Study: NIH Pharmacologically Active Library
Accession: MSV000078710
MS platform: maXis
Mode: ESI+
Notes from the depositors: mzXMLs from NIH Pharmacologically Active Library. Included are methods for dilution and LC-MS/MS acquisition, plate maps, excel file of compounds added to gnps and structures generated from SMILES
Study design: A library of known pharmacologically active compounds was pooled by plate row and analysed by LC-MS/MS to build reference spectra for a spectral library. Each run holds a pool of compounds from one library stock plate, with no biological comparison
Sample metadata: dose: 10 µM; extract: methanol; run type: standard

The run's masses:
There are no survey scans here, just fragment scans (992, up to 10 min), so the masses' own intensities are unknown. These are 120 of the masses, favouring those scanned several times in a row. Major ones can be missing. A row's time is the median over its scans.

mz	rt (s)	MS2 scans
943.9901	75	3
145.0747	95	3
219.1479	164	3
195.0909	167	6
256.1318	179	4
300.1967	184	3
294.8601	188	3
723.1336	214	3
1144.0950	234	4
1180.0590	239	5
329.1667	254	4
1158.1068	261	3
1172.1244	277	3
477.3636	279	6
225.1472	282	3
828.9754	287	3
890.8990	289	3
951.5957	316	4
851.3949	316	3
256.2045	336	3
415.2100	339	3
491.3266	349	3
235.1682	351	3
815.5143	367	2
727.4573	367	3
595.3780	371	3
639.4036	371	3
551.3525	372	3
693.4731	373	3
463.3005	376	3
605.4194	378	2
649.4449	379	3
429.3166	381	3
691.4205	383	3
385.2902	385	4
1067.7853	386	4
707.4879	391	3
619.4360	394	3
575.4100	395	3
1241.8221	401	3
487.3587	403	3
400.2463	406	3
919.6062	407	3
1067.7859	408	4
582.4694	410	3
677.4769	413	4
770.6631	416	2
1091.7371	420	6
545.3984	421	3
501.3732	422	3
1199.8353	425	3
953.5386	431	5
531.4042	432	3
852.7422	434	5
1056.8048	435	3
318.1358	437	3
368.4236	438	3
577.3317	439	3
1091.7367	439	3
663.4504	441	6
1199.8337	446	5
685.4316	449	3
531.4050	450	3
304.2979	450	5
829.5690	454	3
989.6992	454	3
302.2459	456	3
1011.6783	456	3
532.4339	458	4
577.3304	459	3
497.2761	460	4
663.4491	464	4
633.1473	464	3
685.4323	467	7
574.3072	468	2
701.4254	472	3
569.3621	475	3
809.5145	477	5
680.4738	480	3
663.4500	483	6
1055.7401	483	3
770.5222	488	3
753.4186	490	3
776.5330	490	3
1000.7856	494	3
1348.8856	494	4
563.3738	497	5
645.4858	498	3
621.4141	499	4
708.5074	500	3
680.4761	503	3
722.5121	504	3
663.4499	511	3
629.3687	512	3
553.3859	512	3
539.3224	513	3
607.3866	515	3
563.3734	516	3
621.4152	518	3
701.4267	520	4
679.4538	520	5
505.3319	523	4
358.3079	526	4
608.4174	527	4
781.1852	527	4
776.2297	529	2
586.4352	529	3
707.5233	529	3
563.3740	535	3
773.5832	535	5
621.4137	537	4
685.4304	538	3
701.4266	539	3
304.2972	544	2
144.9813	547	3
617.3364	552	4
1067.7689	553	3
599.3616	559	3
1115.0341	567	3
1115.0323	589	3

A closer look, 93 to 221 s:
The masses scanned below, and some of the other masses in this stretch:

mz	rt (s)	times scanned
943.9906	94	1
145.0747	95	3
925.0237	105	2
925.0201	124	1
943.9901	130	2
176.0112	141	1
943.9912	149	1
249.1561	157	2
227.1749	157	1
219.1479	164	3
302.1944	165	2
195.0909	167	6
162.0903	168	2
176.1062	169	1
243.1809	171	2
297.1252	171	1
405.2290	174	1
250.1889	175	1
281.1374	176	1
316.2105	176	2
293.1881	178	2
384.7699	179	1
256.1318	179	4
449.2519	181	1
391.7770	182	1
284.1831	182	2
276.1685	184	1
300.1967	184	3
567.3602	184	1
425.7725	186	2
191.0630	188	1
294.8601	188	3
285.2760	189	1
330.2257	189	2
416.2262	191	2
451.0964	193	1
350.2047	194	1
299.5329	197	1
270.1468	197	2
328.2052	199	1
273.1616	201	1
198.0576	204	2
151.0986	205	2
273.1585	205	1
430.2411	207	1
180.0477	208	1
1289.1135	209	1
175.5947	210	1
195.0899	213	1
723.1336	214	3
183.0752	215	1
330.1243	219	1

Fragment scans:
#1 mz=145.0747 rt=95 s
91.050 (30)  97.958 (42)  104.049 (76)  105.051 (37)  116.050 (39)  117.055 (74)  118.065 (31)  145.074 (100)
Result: Composition C9H9N2+; not identified further.
Fragment ions: 104.049 = C7H6N+ (C2H3N lost); 116.050 = C8H6N+ (CH3N lost); 118.065 = C8H8N+ (HCN lost); 145.074 = C9H9N2+ (precursor)

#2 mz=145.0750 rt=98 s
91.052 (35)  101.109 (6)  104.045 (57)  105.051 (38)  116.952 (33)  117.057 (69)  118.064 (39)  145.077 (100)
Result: Composition C9H9N2+; not identified further.

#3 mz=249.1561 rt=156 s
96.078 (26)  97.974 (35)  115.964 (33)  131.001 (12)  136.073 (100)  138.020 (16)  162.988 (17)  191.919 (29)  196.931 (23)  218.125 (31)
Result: Composition C12H22N2NaO2+; not identified further. A better scan would help confirm this. Some main peaks are unassigned, so the spectrum may be mixed.

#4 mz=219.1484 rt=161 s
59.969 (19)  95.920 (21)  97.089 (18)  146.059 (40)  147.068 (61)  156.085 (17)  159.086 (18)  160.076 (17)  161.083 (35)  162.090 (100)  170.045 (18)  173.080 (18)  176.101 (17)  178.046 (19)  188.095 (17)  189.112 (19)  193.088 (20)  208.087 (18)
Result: [M+H]+ of C13H18N2O; best candidate, uncertain: Eseroline, CN1CCC2(C)c3cc(O)ccc3N(C)C12.

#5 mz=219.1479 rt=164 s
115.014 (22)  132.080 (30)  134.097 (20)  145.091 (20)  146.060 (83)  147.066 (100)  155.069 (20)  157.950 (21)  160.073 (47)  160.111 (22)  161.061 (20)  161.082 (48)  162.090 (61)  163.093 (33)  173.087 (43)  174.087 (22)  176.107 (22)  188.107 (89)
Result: [M+H]+ of C13H18N2O; best candidate, uncertain: Eseroline, CN1CCC2(C)c3cc(O)ccc3N(C)C12. Class: Indoles and derivatives.
Fragment ions: 132.080 = C9H10N+ (C4H9NO lost); 134.097 = C9H12N+ (C4H7NO lost); 146.060 = C9H8NO+ (C4H11N lost); 160.111 = C11H14N+ (C2H5NO lost); 162.090 = C10H12NO+ (C3H7N lost); 176.107 = C11H14NO+ (C2H5N lost); 188.107 = C12H14NO+ (CH5N lost)
Chance of each structure for C13H18N2O [M+H]+: Eseroline, CN1CCC2(C)c3cc(O)ccc3N(C)C12 (0.61); 3,4,8b-trimethyl-2,3a-dihydro-1H-pyrrolo[2,3-b]indol-6-ol, CN1CCC2(C)c3ccc(O)cc3N(C)C12 (0.07); 3,4,8b-trimethyl-2,3a-dihydro-1H-pyrrolo[2,3-b]indol-8-ol, CN1CCC2(C)c3c(O)cccc3N(C)C12 (0.05); none of these (0.27)

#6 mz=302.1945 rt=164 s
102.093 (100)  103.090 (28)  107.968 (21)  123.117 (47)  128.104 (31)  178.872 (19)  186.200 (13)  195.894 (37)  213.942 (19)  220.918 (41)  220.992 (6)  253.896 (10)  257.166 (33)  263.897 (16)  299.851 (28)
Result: Composition C15H28NO5+; not identified further. A better scan would help confirm this. Some main peaks are unassigned, so the spectrum may be mixed.

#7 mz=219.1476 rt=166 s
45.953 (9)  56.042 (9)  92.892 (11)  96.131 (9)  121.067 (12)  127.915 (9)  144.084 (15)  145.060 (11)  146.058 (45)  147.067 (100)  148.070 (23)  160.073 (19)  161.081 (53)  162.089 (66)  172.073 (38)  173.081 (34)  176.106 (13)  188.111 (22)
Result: [M+H]+ of C13H18N2O; best candidate, uncertain: Eseroline, CN1CCC2(C)c3cc(O)ccc3N(C)C12. Class: Indoles and derivatives.
Fragment ions: 146.058 = C9H8NO+ (C4H11N lost); 162.089 = C10H12NO+ (C3H7N lost); 176.106 = C11H14NO+ (C2H5N lost)
Chance of each structure for C13H18N2O [M+H]+: Eseroline, CN1CCC2(C)c3cc(O)ccc3N(C)C12 (0.61); 3,4,8b-trimethyl-2,3a-dihydro-1H-pyrrolo[2,3-b]indol-6-ol, CN1CCC2(C)c3ccc(O)cc3N(C)C12 (0.05); none of these (0.34)

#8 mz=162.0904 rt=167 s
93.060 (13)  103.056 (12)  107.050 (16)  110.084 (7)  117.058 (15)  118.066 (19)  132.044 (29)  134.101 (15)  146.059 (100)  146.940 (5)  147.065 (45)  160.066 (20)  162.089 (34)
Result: Tentative composition C10H12NO+. May be an in-source fragment.
Fragment ions: 103.056 = C8H7+ (C2H5NO lost); 107.050 = C7H7O+ (C3H5N lost); 118.066 = C8H8N+ (C2H4O lost); 132.044 = C8H6NO+ (C2H6 lost); 146.059 = C9H8NO+ (CH4 lost); 162.089 = C10H12NO+ (precursor)

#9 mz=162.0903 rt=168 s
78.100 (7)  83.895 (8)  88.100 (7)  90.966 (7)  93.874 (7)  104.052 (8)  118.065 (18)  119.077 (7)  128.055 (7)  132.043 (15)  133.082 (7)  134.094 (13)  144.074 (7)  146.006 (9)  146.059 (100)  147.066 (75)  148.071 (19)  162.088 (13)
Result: Tentative composition C10H12NO+. May be an in-source fragment.
Fragment ions: 118.065 = C8H8N+ (C2H4O lost); 132.043 = C8H6NO+ (C2H6 lost); 134.094 = C9H12N+ (CO lost); 146.059 = C9H8NO+ (CH4 lost)

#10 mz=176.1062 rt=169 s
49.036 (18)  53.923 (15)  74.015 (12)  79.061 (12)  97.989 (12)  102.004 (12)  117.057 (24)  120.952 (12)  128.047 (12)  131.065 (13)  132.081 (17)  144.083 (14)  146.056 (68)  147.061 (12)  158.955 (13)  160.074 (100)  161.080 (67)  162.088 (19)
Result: Tentative composition C11H14NO+. Some main peaks are unassigned, so the spectrum may be mixed.

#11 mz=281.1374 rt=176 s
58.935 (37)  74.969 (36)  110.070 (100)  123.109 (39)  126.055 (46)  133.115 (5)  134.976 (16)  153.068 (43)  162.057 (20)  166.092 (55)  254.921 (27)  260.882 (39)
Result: Tentative composition C16H17N4O+. A better scan would help confirm this. Some main peaks are unassigned, so the spectrum may be mixed.

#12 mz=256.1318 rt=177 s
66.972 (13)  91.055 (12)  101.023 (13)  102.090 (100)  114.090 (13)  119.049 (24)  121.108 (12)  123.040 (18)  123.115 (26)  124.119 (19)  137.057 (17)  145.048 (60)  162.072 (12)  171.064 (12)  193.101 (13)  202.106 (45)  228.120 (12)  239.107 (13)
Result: Composition C16H18NO2+; not identified further. A better scan would help confirm this. Some main peaks are unassigned, so the spectrum may be mixed.

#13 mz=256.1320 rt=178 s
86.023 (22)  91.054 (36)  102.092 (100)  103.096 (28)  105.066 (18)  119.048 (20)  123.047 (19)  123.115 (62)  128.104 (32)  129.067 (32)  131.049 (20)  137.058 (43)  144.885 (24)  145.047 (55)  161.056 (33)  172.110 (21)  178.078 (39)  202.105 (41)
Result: Composition C16H18NO2+; not identified further. A better scan would help confirm this. Some main peaks are unassigned, so the spectrum may be mixed.

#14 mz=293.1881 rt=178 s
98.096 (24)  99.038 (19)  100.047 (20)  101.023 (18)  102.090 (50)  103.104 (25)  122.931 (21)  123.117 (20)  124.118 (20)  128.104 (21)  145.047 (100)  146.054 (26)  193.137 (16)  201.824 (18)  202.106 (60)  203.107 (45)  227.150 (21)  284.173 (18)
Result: Tentative composition C16H25N2O3+. A better scan would help confirm this. Some main peaks are unassigned, so the spectrum may be mixed.

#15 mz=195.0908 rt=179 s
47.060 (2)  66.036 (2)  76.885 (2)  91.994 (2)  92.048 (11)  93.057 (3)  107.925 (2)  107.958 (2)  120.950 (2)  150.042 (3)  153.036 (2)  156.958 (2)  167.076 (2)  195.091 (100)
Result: Tentative composition C13H11N2+. A better scan would help confirm this.

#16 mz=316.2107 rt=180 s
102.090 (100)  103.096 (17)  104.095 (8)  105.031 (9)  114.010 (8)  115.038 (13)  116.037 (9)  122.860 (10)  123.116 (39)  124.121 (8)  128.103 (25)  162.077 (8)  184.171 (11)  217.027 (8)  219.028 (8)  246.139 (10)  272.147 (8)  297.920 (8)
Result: Tentative composition C16H30NO5+. A better scan would help confirm this.
Fragment ions: 102.090 = C5H12NO+; 115.038 = C5H7O3+; 123.116 = C9H15+; 162.077 = C6H12NO4+; 184.171 = C11H22NO+; 272.147 = C13H22NO5+ (C3H8 lost)
Chance of each structure: COC(=O)CCC(=O)OCCN1C(C)(C)CC(O)CC1(C)C as [M+H]+ (0.10); CCC=CC[N+](C)(CCOC)CCOC(=O)CCC(=O)OC as [M]+ (0.05); COC(=O)CCC(=O)OCCN1C(C)(C)CCC(O)C1(C)C as [M+H]+ (0.03); none of these (0.82)

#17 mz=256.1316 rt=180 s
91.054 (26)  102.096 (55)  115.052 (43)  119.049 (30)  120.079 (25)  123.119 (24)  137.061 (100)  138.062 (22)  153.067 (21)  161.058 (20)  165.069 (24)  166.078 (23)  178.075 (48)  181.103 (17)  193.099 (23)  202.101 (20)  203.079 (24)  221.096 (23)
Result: [M+H]+ of C16H17NO2; best candidate, uncertain: SKF-38, Oc1cc2c(cc1O)C(c1ccccc1)CNCC2. Class: Benzazepines.
Fragment ions: 91.054 = C7H7+; 115.052 = C9H7+; 119.049 = C8H7O+; 120.079 = C8H10N+; 137.061 = C8H9O2+; 161.058 = C10H9O2+ (C6H9N lost); 165.069 = C13H9+ (C3H9NO2 lost); 193.099 = C15H13+ (CH5NO2 lost); 221.096 = C16H13O+ (H2O + NH3 lost)
Chance of each structure for C16H17NO2 [M+H]+: SKF-38, Oc1cc2c(cc1O)C(c1ccccc1)CNCC2 (0.61); none of these (0.39)

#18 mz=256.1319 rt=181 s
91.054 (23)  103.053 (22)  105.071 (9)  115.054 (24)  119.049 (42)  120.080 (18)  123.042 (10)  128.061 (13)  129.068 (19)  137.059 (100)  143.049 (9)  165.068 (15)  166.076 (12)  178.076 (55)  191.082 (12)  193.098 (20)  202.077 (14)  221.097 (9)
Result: SKF-38, Oc1cc2c(cc1O)C(c1ccccc1)CNCC2 or a close isomer (C16H17NO2, [M+H]+).
Fragment ions: 91.054 = C7H7+; 103.053 = C8H7+; 105.071 = C8H9+; 115.054 = C9H7+; 119.049 = C8H7O+; 120.080 = C8H10N+; 123.042 = C7H7O2+; 129.068 = C10H9+; 137.059 = C8H9O2+; 143.049 = C10H7O+; 165.068 = C13H9+ (C3H9NO2 lost); 221.097 = C16H13O+ (H2O + NH3 lost)
Chance of each structure for C16H17NO2 [M+H]+: SKF-38, Oc1cc2c(cc1O)C(c1ccccc1)CNCC2 (0.32); none of these (0.68)

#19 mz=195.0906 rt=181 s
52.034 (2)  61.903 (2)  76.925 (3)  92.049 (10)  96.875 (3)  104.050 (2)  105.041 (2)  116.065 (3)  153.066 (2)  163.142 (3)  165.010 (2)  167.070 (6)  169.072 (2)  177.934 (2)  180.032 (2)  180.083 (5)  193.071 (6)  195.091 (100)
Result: Tentative composition C13H11N2+. A better scan would help confirm this.

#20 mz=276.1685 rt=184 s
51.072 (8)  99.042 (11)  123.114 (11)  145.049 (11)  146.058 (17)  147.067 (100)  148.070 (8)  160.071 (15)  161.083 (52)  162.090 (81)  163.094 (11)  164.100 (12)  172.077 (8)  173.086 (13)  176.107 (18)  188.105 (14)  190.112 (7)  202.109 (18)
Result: C15H22N3O2+; most likely C15H21N3O2 as [M+H]+. No structure assigned.
Fragment ions: 146.058 = C9H8NO+; 162.090 = C10H12NO+; 172.077 = C11H10NO+; 176.107 = C11H14NO+; 188.105 = C12H14NO+ (C3H8N2O lost)
Chance of each structure for C15H21N3O2 [M+H]+: Physostigmine, CNC(=O)Oc1ccc2c(c1)C1(C)CCN(C)C1N2C (0.13); none of these (0.87)

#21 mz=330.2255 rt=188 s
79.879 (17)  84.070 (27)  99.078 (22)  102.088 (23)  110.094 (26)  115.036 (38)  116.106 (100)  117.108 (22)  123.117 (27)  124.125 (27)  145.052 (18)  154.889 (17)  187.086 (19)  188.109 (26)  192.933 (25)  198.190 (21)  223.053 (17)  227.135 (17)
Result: Tentative composition C17H32NO5+. A better scan would help confirm this. Some main peaks are unassigned, so the spectrum may be mixed.

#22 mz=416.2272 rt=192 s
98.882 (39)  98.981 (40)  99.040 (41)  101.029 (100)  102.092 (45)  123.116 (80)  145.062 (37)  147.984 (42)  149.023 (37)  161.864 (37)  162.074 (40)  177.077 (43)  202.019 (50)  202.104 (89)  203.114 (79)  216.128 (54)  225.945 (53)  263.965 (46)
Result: Composition C20H34NO8+; not identified further. A better scan would help confirm this. Some main peaks are unassigned, so the spectrum may be mixed.

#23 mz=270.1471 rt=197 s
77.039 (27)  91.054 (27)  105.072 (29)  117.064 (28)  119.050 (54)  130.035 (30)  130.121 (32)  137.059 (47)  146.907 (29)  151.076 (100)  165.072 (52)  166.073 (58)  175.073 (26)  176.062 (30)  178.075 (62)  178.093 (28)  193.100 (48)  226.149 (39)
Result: Tentative composition C17H20NO2+. Some main peaks are unassigned, so the spectrum may be mixed.

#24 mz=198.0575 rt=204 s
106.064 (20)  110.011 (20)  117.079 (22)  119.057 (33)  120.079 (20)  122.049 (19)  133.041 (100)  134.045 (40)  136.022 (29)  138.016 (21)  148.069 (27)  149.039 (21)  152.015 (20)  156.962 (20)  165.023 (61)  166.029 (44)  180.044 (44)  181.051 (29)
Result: Tentative composition C9H12NO2S+. A better scan would help confirm this. Some main peaks are unassigned, so the spectrum may be mixed.

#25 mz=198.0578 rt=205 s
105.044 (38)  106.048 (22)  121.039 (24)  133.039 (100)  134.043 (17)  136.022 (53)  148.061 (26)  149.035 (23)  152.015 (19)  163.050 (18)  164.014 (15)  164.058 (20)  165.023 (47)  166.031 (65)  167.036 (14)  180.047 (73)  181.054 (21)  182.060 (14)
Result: Tentative composition C9H12NO2S+. Some main peaks are unassigned, so the spectrum may be mixed.

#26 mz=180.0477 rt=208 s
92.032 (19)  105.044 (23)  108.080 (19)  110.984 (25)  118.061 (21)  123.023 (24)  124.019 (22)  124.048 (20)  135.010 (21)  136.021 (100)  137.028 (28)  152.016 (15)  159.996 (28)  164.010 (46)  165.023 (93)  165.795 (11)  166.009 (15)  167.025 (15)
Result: Tentative composition C9H10NOS+. Some main peaks are unassigned, so the spectrum may be mixed.

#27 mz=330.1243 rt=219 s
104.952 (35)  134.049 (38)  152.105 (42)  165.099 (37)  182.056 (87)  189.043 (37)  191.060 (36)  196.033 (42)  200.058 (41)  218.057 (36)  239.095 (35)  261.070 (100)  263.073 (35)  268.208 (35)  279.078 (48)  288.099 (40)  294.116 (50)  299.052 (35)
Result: Tentative composition C20H18FNNaO+. Another ion of the same compound would help confirm this.

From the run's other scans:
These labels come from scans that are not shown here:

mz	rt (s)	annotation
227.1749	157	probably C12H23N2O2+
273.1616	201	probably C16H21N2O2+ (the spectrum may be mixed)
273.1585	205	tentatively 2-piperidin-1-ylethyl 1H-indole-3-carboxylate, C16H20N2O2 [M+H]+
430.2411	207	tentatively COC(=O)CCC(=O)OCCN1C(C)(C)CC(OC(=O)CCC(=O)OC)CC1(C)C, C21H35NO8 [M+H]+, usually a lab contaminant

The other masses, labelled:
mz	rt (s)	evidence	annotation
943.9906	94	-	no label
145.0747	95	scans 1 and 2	C9H9N2+
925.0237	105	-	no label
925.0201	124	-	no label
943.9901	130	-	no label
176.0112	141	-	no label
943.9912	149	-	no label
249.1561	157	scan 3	probably C12H22N2NaO2+ (the spectrum may be mixed)
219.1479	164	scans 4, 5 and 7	tentatively Eseroline, C13H18N2O [M+H]+
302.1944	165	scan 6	probably C15H28NO5+ (the spectrum may be mixed)
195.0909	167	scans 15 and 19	tentatively C13H11N2+
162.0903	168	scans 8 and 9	tentatively C10H12NO+
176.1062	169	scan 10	tentatively C11H14NO+ (the spectrum may be mixed)
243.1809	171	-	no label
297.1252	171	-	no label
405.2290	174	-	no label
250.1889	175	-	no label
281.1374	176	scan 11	tentatively C16H17N4O+ (the spectrum may be mixed)
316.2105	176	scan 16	tentatively C16H30NO5+
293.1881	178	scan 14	tentatively C16H25N2O3+ (the spectrum may be mixed)
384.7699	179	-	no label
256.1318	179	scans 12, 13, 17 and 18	SKF-38 or an isomer, C16H17NO2 [M+H]+
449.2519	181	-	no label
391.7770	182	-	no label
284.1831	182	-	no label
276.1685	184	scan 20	probably C15H21N3O2 [M+H]+
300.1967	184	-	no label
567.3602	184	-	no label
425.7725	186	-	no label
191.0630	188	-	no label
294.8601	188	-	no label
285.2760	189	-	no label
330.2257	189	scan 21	tentatively C17H32NO5+ (the spectrum may be mixed)
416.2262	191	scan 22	probably C20H34NO8+ (the spectrum may be mixed)
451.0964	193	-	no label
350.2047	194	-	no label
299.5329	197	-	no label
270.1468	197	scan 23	tentatively C17H20NO2+ (the spectrum may be mixed)
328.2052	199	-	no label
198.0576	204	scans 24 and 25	tentatively C9H12NO2S+ (the spectrum may be mixed)
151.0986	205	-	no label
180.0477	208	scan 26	tentatively C9H10NOS+ (the spectrum may be mixed)
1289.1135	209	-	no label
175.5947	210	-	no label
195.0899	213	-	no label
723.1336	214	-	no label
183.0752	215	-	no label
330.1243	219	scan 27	tentatively C20H18FNNaO+